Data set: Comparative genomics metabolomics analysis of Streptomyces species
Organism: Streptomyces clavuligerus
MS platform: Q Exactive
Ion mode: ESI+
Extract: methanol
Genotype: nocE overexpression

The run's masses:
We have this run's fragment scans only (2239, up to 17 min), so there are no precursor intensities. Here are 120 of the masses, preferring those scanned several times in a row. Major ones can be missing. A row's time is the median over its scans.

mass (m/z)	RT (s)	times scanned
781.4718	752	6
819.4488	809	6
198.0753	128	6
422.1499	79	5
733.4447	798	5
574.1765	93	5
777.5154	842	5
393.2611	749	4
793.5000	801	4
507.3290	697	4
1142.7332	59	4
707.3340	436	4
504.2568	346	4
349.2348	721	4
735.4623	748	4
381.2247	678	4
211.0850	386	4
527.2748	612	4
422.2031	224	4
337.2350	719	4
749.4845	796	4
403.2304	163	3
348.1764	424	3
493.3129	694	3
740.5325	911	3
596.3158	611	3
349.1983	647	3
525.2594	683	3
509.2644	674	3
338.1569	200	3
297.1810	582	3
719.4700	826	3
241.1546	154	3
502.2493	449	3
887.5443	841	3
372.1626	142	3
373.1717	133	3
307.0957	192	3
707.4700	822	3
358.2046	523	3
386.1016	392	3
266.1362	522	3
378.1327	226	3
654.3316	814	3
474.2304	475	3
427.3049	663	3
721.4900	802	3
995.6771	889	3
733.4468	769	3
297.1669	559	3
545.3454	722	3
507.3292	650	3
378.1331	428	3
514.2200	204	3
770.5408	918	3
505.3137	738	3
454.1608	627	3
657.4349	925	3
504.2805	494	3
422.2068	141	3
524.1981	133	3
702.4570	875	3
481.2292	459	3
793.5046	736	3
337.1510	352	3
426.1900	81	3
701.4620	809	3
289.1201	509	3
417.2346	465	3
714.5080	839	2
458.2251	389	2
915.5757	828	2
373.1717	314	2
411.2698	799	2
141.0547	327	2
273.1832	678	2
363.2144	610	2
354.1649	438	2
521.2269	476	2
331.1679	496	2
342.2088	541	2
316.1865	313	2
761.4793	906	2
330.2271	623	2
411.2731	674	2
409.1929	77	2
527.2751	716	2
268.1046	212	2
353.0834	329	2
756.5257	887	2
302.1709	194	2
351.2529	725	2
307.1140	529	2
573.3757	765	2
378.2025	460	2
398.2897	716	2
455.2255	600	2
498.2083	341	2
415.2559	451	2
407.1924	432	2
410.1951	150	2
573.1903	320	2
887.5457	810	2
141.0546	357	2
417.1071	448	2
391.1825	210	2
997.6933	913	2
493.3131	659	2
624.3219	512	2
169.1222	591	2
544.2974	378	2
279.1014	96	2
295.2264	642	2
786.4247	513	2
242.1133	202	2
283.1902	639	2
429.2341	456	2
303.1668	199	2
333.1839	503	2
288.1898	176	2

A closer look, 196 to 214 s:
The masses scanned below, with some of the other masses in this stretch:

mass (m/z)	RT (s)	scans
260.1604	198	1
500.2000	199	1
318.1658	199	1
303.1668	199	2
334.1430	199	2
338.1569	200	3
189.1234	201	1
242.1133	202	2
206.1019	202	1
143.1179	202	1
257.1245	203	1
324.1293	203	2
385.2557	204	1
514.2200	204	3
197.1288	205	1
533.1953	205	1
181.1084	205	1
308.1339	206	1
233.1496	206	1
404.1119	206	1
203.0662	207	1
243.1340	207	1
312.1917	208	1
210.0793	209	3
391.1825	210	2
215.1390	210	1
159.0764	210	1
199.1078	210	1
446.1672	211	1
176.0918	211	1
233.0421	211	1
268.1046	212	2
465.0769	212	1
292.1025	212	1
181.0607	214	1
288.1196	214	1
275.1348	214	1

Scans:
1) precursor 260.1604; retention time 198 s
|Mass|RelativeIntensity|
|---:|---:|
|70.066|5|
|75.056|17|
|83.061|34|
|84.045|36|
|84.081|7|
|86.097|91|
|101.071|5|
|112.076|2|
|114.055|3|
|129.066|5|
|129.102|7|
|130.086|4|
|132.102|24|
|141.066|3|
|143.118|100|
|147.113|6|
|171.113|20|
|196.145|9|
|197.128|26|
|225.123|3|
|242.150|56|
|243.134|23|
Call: Ion C11H22N3O4+, likely [M+H]+ of C11H21N3O4; structure open. Estimated probability 0.98. Class: Carboxylic acids and derivatives.
Chance of each structure for C11H21N3O4 [M+H]+:
- Gln-Ile, CCC(C)C(NC(=O)C(N)CCC(N)=O)C(=O)O (13%)
- Gln-Leu, CC(C)CC(NC(=O)C(N)CCC(N)=O)C(=O)O (4%)
- not listed (83%)
Peak formulas, by exact mass:
- 243.134 C11H19N2O4+
- 242.150 C11H20N3O3+
- 197.128 C10H17N2O2+
- 196.145 C10H18N3O+
- 171.113 C8H15N2O2+
- 147.113 C6H15N2O2+
- 143.118 C7H15N2O+
- 132.102 C6H14NO2+
- 130.086 C6H12NO2+
- 129.102 C6H13N2O+
- 129.066 C5H9N2O2+
- 101.071 C4H9N2O+
- 86.097 C5H12N+
- 84.081 C5H10N+
- 84.045 C4H6NO+
- 83.061 C4H7N2+
- 75.056 C2H7N2O+
- 70.066 C4H8N+

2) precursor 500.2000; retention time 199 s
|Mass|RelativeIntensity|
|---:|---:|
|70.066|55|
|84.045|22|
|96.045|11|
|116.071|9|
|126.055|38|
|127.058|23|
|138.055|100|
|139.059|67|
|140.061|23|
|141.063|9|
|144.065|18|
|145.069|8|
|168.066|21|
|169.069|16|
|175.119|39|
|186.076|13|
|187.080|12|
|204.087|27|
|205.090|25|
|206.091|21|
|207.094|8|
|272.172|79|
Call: Small ions: 168.066 C8H10NO3+, 144.065 C6H10NO3+, 138.055 C7H8NO2+, 126.055 C6H8NO2+, 116.071 C5H10NO2+. No formula scored well. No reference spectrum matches.

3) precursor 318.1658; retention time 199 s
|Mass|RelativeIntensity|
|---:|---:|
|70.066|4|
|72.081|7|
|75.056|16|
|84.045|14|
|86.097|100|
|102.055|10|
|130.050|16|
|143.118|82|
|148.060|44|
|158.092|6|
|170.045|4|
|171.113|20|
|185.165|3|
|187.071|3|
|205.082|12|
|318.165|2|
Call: Tentatively Leu-Gly-Glu, CC(C)CC(N)C(=O)NCC(=O)NC(CCC(=O)O)C(=O)O or a related isomer (C13H23N3O6, [M+H]+). Estimated probability 0.51. Class: Polypeptides.
Peak formulas, by exact mass:
- 318.165 precursor
- 205.082 C7H13N2O5+
- 171.113 C8H15N2O2+
- 158.092 C6H12N3O2+
- 148.060 C5H10NO4+
- 143.118 C7H15N2O+
- 130.050 C5H8NO3+
- 102.055 C4H8NO2+
- 86.097 C5H12N+
- 84.045 C4H6NO+
- 75.056 C2H7N2O+
- 72.081 C4H10N+
- 70.066 C4H8N+

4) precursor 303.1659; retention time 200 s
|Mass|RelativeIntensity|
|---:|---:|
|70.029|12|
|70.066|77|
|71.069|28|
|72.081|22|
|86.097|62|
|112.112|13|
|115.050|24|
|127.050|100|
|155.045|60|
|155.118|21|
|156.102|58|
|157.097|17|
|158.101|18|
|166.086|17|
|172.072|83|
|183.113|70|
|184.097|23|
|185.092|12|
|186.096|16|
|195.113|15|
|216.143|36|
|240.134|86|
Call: Ion C12H23N4O5+, likely [M+H]+ of C12H22N4O5; structure open. Estimated probability 0.96.
Chance of each structure for C12H22N4O5 [M+H]+:
- Gly-Asn-Ile, CCC(C)C(NC(=O)C(CC(N)=O)NC(=O)CN)C(=O)O (26%)
- Neuromedin B (1-3), CC(C)CC(NC(=O)C(CC(N)=O)NC(=O)CN)C(=O)O (3%)
- not listed (71%)
Peak formulas, by exact mass:
- 240.134 C11H18N3O3+
- 195.113 C10H15N2O2+
- 185.092 C8H13N2O3+
- 184.097 C9H14NO3+
- 183.113 C9H15N2O2+
- 172.072 C6H10N3O3+
- 166.086 C9H12NO2+
- 157.097 C7H13N2O2+
- 156.102 C8H14NO2+
- 155.118 C8H15N2O+
- 155.045 C6H7N2O3+
- 127.050 C5H7N2O2+
- 115.050 C4H7N2O2+
- 112.112 C7H14N+
- 86.097 C5H12N+
- 72.081 C4H10N+
- 70.066 C4H8N+
- 70.029 C3H4NO+

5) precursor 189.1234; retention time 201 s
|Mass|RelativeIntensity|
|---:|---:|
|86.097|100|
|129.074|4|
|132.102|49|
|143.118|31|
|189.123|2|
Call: Ion C8H17N2O3+, likely [M+H]+ of C8H16N2O3; structure open. Estimated probability 0.98. Class: Carboxylic acids and derivatives.
Chance of each structure for C8H16N2O3 [M+H]+:
- Gly-Ile, CCC(C)C(NC(=O)CN)C(=O)O (16%)
- Gly-Leu, CC(C)CC(NC(=O)CN)C(=O)O (12%)
- not listed (72%)
Peak formulas, by exact mass:
- 189.123 precursor
- 143.118 C7H15N2O+
- 132.102 C6H14NO2+
- 86.097 C5H12N+

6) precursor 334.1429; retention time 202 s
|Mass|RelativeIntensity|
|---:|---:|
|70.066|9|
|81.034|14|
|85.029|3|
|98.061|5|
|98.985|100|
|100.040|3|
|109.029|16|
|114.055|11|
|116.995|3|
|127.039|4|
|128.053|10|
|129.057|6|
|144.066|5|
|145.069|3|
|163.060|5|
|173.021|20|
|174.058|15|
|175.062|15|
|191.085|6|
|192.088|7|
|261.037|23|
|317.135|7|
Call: Small ions: 163.060 C6H11O5+, 114.055 C5H8NO2+, 109.029 C6H5O2+, 98.061 C5H8NO+, 81.034 C5H5O+. No formula scored well. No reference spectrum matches.

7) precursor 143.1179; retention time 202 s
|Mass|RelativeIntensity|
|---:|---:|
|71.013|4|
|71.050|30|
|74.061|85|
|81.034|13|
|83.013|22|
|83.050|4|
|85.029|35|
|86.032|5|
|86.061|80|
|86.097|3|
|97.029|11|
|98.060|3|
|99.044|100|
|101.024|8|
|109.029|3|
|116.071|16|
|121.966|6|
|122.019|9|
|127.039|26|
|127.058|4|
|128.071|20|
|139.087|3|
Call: Composition C7H15N2O+; not identified further. A better scan would help confirm this. Some main peaks are unassigned, so the spectrum may be mixed.

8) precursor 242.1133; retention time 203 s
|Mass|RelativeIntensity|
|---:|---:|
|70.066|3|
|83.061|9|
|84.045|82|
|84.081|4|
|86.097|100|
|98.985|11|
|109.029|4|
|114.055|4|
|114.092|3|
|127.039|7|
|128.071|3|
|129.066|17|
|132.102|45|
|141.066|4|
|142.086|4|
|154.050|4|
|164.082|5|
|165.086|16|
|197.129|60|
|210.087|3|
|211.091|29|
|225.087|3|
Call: Ion C10H16N3O4+, likely [M+H]+ of C10H15N3O4; structure open. A better scan would help confirm this. Estimated probability 0.88.
Peak formulas, by exact mass:
- 164.082 C8H10N3O+
- 141.066 C6H9N2O2+
- 132.102 C6H14NO2+
- 129.066 C5H9N2O2+
- 127.039 C6H7O3+
- 114.055 C5H8NO2+
- 86.097 C5H12N+
- 84.081 C5H10N+
- 84.045 C4H6NO+
- 83.061 C4H7N2+

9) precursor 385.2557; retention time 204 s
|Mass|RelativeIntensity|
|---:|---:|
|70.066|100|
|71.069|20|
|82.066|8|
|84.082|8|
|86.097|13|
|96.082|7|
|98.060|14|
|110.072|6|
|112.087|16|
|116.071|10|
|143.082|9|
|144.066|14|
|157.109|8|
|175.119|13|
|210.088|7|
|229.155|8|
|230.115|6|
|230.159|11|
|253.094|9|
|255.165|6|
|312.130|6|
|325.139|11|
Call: Ion C17H33N6O4+, likely [M+H]+ of C17H32N6O4; structure open. Estimated probability 0.91.
Peak formulas, by exact mass:
- 230.115 C9H16N3O4+
- 229.155 C11H21N2O3+
- 210.088 C9H12N3O3+
- 175.119 C6H15N4O2+
- 157.109 C6H13N4O+
- 144.066 C6H10NO3+
- 143.082 C6H11N2O2+
- 116.071 C5H10NO2+
- 112.087 C5H10N3+
- 110.072 C5H8N3+
- 98.060 C5H8NO+
- 96.082 C6H10N+
- 86.097 C5H12N+
- 84.082 C5H10N+
- 82.066 C5H8N+
- 70.066 C4H8N+

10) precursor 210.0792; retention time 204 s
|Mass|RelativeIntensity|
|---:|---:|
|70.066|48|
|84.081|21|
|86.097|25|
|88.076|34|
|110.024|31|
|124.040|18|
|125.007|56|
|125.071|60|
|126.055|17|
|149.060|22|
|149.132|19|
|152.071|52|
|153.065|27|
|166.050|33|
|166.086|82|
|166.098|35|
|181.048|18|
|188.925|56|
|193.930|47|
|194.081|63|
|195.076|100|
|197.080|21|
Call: Best ion formula, uncertain: C7H16NO4S+. A better scan would help confirm this. Some main peaks are unassigned, so the spectrum may be mixed.

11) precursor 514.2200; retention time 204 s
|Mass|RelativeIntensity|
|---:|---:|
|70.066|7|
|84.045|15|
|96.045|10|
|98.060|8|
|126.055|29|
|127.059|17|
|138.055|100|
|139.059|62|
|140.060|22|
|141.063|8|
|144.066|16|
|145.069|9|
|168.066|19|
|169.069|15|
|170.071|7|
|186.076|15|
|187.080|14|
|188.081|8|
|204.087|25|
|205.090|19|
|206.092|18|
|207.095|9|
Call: Small ions: 168.066 C8H10NO3+, 144.066 C6H10NO3+, 138.055 C7H8NO2+, 126.055 C6H8NO2+, 98.060 C5H8NO+, 96.045 C5H6NO+, 84.045 C4H6NO+. Possible markers: 84.045 (glutamate or glutamine fragment). No formula scored well. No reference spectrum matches.

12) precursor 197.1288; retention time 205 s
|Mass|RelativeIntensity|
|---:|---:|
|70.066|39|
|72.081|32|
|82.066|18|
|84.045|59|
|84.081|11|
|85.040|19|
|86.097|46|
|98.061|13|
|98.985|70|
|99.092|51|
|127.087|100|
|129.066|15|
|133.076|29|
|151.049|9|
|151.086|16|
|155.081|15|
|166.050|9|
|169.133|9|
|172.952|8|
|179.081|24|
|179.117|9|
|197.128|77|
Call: Composition C10H17N2O2+; not identified further. Estimated probability 0.99.
Peak formulas, by exact mass:
- 197.128 precursor
- 169.133 C9H17N2O+
- 155.081 C7H11N2O2+
- 151.086 C8H11N2O+
- 133.076 C8H9N2+
- 129.066 C5H9N2O2+
- 127.087 C6H11N2O+
- 99.092 C5H11N2+
- 98.061 C5H8NO+
- 86.097 C5H12N+
- 85.040 C3H5N2O+
- 84.081 C5H10N+
- 84.045 C4H6NO+
- 82.066 C5H8N+
- 72.081 C4H10N+
- 70.066 C4H8N+

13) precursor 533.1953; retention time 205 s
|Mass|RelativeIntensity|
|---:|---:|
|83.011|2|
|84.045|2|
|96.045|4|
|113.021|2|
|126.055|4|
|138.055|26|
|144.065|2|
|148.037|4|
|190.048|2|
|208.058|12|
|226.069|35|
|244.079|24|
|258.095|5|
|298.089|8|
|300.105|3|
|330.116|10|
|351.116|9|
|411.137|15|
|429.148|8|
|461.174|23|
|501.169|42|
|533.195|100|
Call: Ion C20H34N2NaO13+, likely [M+Na]+ of C20H34N2O13; structure open. Estimated probability 0.99. Class: Organooxygen compounds.
Chance of each structure for C20H34N2O13 [M+Na]+:
- COC1OC(CO)C(OC2OC(CO)C(O)C(O)C2NC(C)=O)C(OC(C)C(=O)O)C1NC(C)=O (in silico) (18%)
- not listed (82%)
Peak formulas, by exact mass:
- 533.195 precursor
- 501.169 C19H30N2NaO12+
- 461.174 C17H30N2NaO11+
- 429.148 C16H26N2NaO10+
- 411.137 C16H24N2NaO9+
- 351.116 C14H20N2NaO7+
- 330.116 C12H21NNaO8+
- 300.105 C11H19NNaO7+
- 298.089 C11H17NNaO7+
- 258.095 C9H17NNaO6+
- 244.079 C8H15NNaO6+
- 226.069 C8H13NNaO5+
- 208.058 C8H11NNaO4+
- 190.048 C8H9NNaO3+
- 148.037 C6H7NNaO2+
- 144.065 C6H10NO3+
- 138.055 C7H8NO2+
- 126.055 C6H8NO2+
- 113.021 C3H6NaO3+
- 96.045 C5H6NO+
- 83.011 C2H4NaO2+

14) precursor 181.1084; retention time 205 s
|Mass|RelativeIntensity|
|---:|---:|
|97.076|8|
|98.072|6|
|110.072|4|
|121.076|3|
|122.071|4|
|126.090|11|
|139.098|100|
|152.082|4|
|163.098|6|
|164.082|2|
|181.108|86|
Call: Composition C8H13N4O+; not identified further. Estimated probability 1.00.
Peak formulas, by exact mass:
- 181.108 precursor
- 163.098 C8H11N4+
- 139.098 C6H11N4+
- 110.072 C5H8N3+
- 98.072 C4H8N3+
- 97.076 C5H9N2+

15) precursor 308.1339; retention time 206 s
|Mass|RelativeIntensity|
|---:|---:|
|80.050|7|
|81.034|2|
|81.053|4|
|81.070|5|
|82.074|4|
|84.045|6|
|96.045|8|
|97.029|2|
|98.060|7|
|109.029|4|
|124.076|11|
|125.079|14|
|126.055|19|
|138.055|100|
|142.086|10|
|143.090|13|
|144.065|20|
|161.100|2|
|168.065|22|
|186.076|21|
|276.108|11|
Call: Ion C12H22NO8+, likely [M+H]+ of C12H21NO8; structure open. Estimated probability 0.97. Class: Organooxygen compounds.
Chance of each structure for C12H21NO8 [M+H]+:
- COC1OC(CO)C(O)C(OC(C)C(=O)O)C1NC(C)=O (47%)
- not listed (53%)
Peak formulas, by exact mass:
- 276.108 C11H18NO7+
- 186.076 C8H12NO4+
- 168.065 C8H10NO3+
- 144.065 C6H10NO3+
- 142.086 C7H12NO2+
- 138.055 C7H8NO2+
- 126.055 C6H8NO2+
- 124.076 C7H10NO+
- 98.060 C5H8NO+
- 96.045 C5H6NO+
- 84.045 C4H6NO+
- 81.070 C6H9+
- 80.050 C5H6N+

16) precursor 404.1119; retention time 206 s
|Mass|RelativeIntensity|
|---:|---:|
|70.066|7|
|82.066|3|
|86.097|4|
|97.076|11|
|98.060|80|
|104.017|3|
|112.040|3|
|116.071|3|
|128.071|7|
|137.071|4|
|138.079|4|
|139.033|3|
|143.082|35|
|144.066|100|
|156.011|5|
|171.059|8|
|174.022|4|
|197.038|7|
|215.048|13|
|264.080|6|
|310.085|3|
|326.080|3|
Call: Ion C15H22N3O8S+, likely [M+H]+ of C15H21N3O8S; structure open. Estimated probability 0.99.
Chance of each structure for C15H21N3O8S [M+H]+:
- COC1(NC(=O)CCCC(N)C(=O)O)C(=O)N2C(C(=O)O)=C(CO)CSC21 (44%)
- not listed (56%)
Peak formulas, by exact mass:
- 264.080 C12H14N3O2S+
- 215.048 C8H11N2O3S+
- 197.038 C8H9N2O2S+
- 171.059 C7H11N2OS+
- 156.011 C6H6NO2S+
- 144.066 C6H10NO3+
- 143.082 C6H11N2O2+
- 128.071 C6H10NO2+
- 98.060 C5H8NO+
- 97.076 C5H9N2+
- 70.066 C4H8N+

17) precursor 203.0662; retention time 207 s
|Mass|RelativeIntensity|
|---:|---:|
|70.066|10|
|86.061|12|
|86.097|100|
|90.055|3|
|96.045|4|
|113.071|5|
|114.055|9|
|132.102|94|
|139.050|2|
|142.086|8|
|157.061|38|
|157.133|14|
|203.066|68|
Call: Neutral losses: CH2O2 to 157.061. Small ions: 157.061 C6H9N2O3+, 114.055 C5H8NO2+, 113.071 C5H9N2O+, 86.061 C4H8NO+. No formula scored well. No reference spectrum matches.

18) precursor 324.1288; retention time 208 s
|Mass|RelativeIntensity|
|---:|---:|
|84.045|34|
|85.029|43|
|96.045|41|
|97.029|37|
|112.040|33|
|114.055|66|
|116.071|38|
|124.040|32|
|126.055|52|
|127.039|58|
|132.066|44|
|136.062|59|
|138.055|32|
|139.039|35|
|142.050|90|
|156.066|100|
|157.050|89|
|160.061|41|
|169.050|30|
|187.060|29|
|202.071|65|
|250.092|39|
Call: Best ion formula, uncertain: C12H22NO9+. Estimated probability 0.81.
Peak formulas, by exact mass:
- 250.092 C9H16NO7+
- 202.071 C8H12NO5+
- 187.060 C8H11O5+
- 169.050 C8H9O4+
- 160.061 C6H10NO4+
- 157.050 C7H9O4+
- 156.066 C7H10NO3+
- 142.050 C6H8NO3+
- 139.039 C7H7O3+
- 138.055 C7H8NO2+
- 132.066 C5H10NO3+
- 127.039 C6H7O3+
- 126.055 C6H8NO2+
- 124.040 C6H6NO2+
- 116.071 C5H10NO2+
- 114.055 C5H8NO2+
- 112.040 C5H6NO2+
- 97.029 C5H5O2+
- 96.045 C5H6NO+
- 85.029 C4H5O2+
- 84.045 C4H6NO+

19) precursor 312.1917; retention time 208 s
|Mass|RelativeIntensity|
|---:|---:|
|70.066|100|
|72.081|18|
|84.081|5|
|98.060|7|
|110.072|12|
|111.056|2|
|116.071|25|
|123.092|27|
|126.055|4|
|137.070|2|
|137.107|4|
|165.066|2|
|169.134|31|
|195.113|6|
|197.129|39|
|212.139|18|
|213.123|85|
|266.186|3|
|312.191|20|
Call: Val-pro-pro, CC(C)C(N)C(=O)N1CCCC1C(=O)N1CCCC1C(=O)O or a close isomer (C15H25N3O4, [M+H]+). Estimated probability 0.96. Class: Polypeptides.
Peak formulas, by exact mass:
- 312.191 precursor
- 213.123 C10H17N2O3+
- 212.139 C10H18N3O2+
- 197.129 C10H17N2O2+
- 195.113 C10H15N2O2+
- 169.134 C9H17N2O+
- 123.092 C7H11N2+
- 116.071 C5H10NO2+
- 110.072 C5H8N3+
- 98.060 C5H8NO+
- 84.081 C5H10N+
- 72.081 C4H10N+
- 70.066 C4H8N+

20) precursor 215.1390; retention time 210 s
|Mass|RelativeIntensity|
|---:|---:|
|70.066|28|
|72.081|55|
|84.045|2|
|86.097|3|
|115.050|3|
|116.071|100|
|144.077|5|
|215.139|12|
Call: Neutral formula C10H18N2O3 ([M+H]+); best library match Valylproline, SMILES CC(C)C(N)C(=O)N1CCCC1C(=O)O.
Peak formulas, by exact mass:
- 215.139 precursor
- 116.071 C5H10NO2+
- 86.097 C5H12N+
- 84.045 C4H6NO+
- 72.081 C4H10N+ valine immonium
- 70.066 C4H8N+ pyrrolinium (proline/pyrrolidine immonium)

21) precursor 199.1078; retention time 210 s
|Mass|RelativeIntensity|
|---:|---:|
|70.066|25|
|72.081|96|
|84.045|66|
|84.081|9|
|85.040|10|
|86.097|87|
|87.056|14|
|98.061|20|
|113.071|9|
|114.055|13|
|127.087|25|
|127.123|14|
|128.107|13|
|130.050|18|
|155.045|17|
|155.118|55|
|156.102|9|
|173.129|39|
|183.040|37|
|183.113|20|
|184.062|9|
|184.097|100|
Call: Composition C9H15N2O3+; not identified further. Estimated probability 0.99.
Peak formulas, by exact mass:
- 156.102 C8H14NO2+
- 155.118 C8H15N2O+
- 155.045 C6H7N2O3+
- 130.050 C5H8NO3+
- 128.107 C7H14NO+
- 127.123 C7H15N2+
- 127.087 C6H11N2O+
- 114.055 C5H8NO2+
- 113.071 C5H9N2O+
- 98.061 C5H8NO+
- 87.056 C3H7N2O+
- 86.097 C5H12N+
- 85.040 C3H5N2O+
- 84.081 C5H10N+
- 84.045 C4H6NO+
- 72.081 C4H10N+
- 70.066 C4H8N+

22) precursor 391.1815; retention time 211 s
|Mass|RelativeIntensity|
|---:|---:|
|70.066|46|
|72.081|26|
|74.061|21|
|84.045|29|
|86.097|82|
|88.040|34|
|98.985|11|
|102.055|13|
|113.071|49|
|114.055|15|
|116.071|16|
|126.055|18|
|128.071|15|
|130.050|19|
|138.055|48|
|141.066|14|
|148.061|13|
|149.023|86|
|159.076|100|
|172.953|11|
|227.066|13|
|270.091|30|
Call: Ion C15H27N4O8+, likely [M+H]+ of C15H26N4O8; structure open. A better scan would help confirm this. Estimated probability 0.72.
Peak formulas, by exact mass:
- 227.066 C9H11N2O5+
- 159.076 C6H11N2O3+
- 149.023 C8H5O3+
- 148.061 C5H10NO4+
- 141.066 C6H9N2O2+
- 138.055 C7H8NO2+
- 130.050 C5H8NO3+
- 128.071 C6H10NO2+
- 126.055 C6H8NO2+
- 116.071 C5H10NO2+
- 114.055 C5H8NO2+
- 113.071 C5H9N2O+
- 102.055 C4H8NO2+
- 88.040 C3H6NO2+
- 86.097 C5H12N+
- 84.045 C4H6NO+
- 74.061 C3H8NO+
- 72.081 C4H10N+
- 70.066 C4H8N+

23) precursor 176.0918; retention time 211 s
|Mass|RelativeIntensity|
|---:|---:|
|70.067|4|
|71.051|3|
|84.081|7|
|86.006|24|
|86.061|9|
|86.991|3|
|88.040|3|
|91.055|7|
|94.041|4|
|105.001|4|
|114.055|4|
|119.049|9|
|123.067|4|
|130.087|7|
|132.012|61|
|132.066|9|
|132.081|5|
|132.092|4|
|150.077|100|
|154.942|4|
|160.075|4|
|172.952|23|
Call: Best ion formula, uncertain: C7H14NO4+. Some main peaks are unassigned, so the spectrum may be mixed.

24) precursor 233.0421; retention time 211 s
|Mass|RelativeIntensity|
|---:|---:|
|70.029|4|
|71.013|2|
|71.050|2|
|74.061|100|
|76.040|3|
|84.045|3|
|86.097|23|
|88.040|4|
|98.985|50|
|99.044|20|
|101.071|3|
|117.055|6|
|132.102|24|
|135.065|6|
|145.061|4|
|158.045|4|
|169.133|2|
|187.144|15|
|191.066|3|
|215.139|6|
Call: Small ions: 135.065 C5H11O4+, 99.044 C5H7O2+, 74.061 C3H8NO+. No formula scored well. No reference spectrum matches.

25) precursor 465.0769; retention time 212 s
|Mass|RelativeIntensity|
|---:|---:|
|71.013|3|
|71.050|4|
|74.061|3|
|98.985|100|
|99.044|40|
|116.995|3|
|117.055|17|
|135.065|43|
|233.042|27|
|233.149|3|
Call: Composition C10H27O16P2+; not identified further. Estimated probability 0.99. Class: Organic phosphoric acids and derivatives.
Peak formulas, by exact mass:
- 233.042 C5H14O8P+
- 135.065 C5H11O4+
- 117.055 C5H9O3+
- 99.044 C5H7O2+
- 98.985 H4O4P+

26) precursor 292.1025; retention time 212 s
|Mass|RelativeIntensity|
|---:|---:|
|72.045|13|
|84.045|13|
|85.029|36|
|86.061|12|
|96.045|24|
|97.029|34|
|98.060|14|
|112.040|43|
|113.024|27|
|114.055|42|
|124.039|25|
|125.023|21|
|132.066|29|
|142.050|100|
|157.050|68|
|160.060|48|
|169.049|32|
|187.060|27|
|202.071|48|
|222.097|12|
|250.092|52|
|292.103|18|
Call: Composition C11H18NO8+; not identified further. Estimated probability 1.00.
Peak formulas, by exact mass:
- 292.103 precursor
- 250.092 C9H16NO7+
- 222.097 C8H16NO6+
- 202.071 C8H12NO5+
- 187.060 C8H11O5+
- 169.049 C8H9O4+
- 160.060 C6H10NO4+
- 157.050 C7H9O4+
- 142.050 C6H8NO3+
- 132.066 C5H10NO3+
- 125.023 C6H5O3+
- 124.039 C6H6NO2+
- 114.055 C5H8NO2+
- 113.024 C5H5O3+
- 112.040 C5H6NO2+
- 98.060 C5H8NO+
- 97.029 C5H5O2+
- 96.045 C5H6NO+
- 86.061 C4H8NO+
- 85.029 C4H5O2+
- 84.045 C4H6NO+
- 72.045 C3H6NO+

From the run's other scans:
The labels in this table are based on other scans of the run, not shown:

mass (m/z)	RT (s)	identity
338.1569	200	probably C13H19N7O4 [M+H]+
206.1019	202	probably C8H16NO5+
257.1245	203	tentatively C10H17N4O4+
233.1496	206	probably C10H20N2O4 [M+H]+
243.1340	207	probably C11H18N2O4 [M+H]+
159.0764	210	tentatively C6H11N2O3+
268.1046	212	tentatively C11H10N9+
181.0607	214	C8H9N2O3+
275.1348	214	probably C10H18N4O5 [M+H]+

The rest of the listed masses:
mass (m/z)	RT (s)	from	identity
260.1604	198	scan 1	probably C11H21N3O4 [M+H]+
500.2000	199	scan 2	unknown
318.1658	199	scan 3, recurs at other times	tentatively Leu-Gly-Glu or an isomer, C13H23N3O6 [M+H]+ (perhaps background, or a peak's tail)
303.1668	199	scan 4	probably C12H22N4O5 [M+H]+
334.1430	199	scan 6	unknown
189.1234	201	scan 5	probably C8H16N2O3 [M+H]+
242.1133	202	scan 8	probably C10H15N3O4 [M+H]+
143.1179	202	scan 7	probably C7H15N2O+ (the spectrum may be mixed)
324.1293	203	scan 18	tentatively C12H22NO9+
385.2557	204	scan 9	probably C17H32N6O4 [M+H]+
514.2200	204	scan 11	unknown
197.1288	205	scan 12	C10H17N2O2+
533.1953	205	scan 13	probably C20H34N2O13 [M+Na]+
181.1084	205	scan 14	C8H13N4O+
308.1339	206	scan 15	probably C12H21NO8 [M+H]+
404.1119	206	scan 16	probably C15H21N3O8S [M+H]+
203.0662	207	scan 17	unknown
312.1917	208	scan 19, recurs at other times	Val-pro-pro or an isomer, C15H25N3O4 [M+H]+ (perhaps background, or a peak's tail)
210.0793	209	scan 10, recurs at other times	tentatively C7H16NO4S+ (the spectrum may be mixed) (perhaps background, or a peak's tail)
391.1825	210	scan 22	probably C15H26N4O8 [M+H]+
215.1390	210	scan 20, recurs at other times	putatively Valylproline, C10H18N2O3 [M+H]+ (perhaps background, or a peak's tail)
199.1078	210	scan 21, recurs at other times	C9H15N2O3+ (perhaps background, or a peak's tail)
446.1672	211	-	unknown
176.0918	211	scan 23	tentatively C7H14NO4+ (the spectrum may be mixed)
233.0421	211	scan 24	unknown
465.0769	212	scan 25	C10H27O16P2+
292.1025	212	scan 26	C11H18NO8+
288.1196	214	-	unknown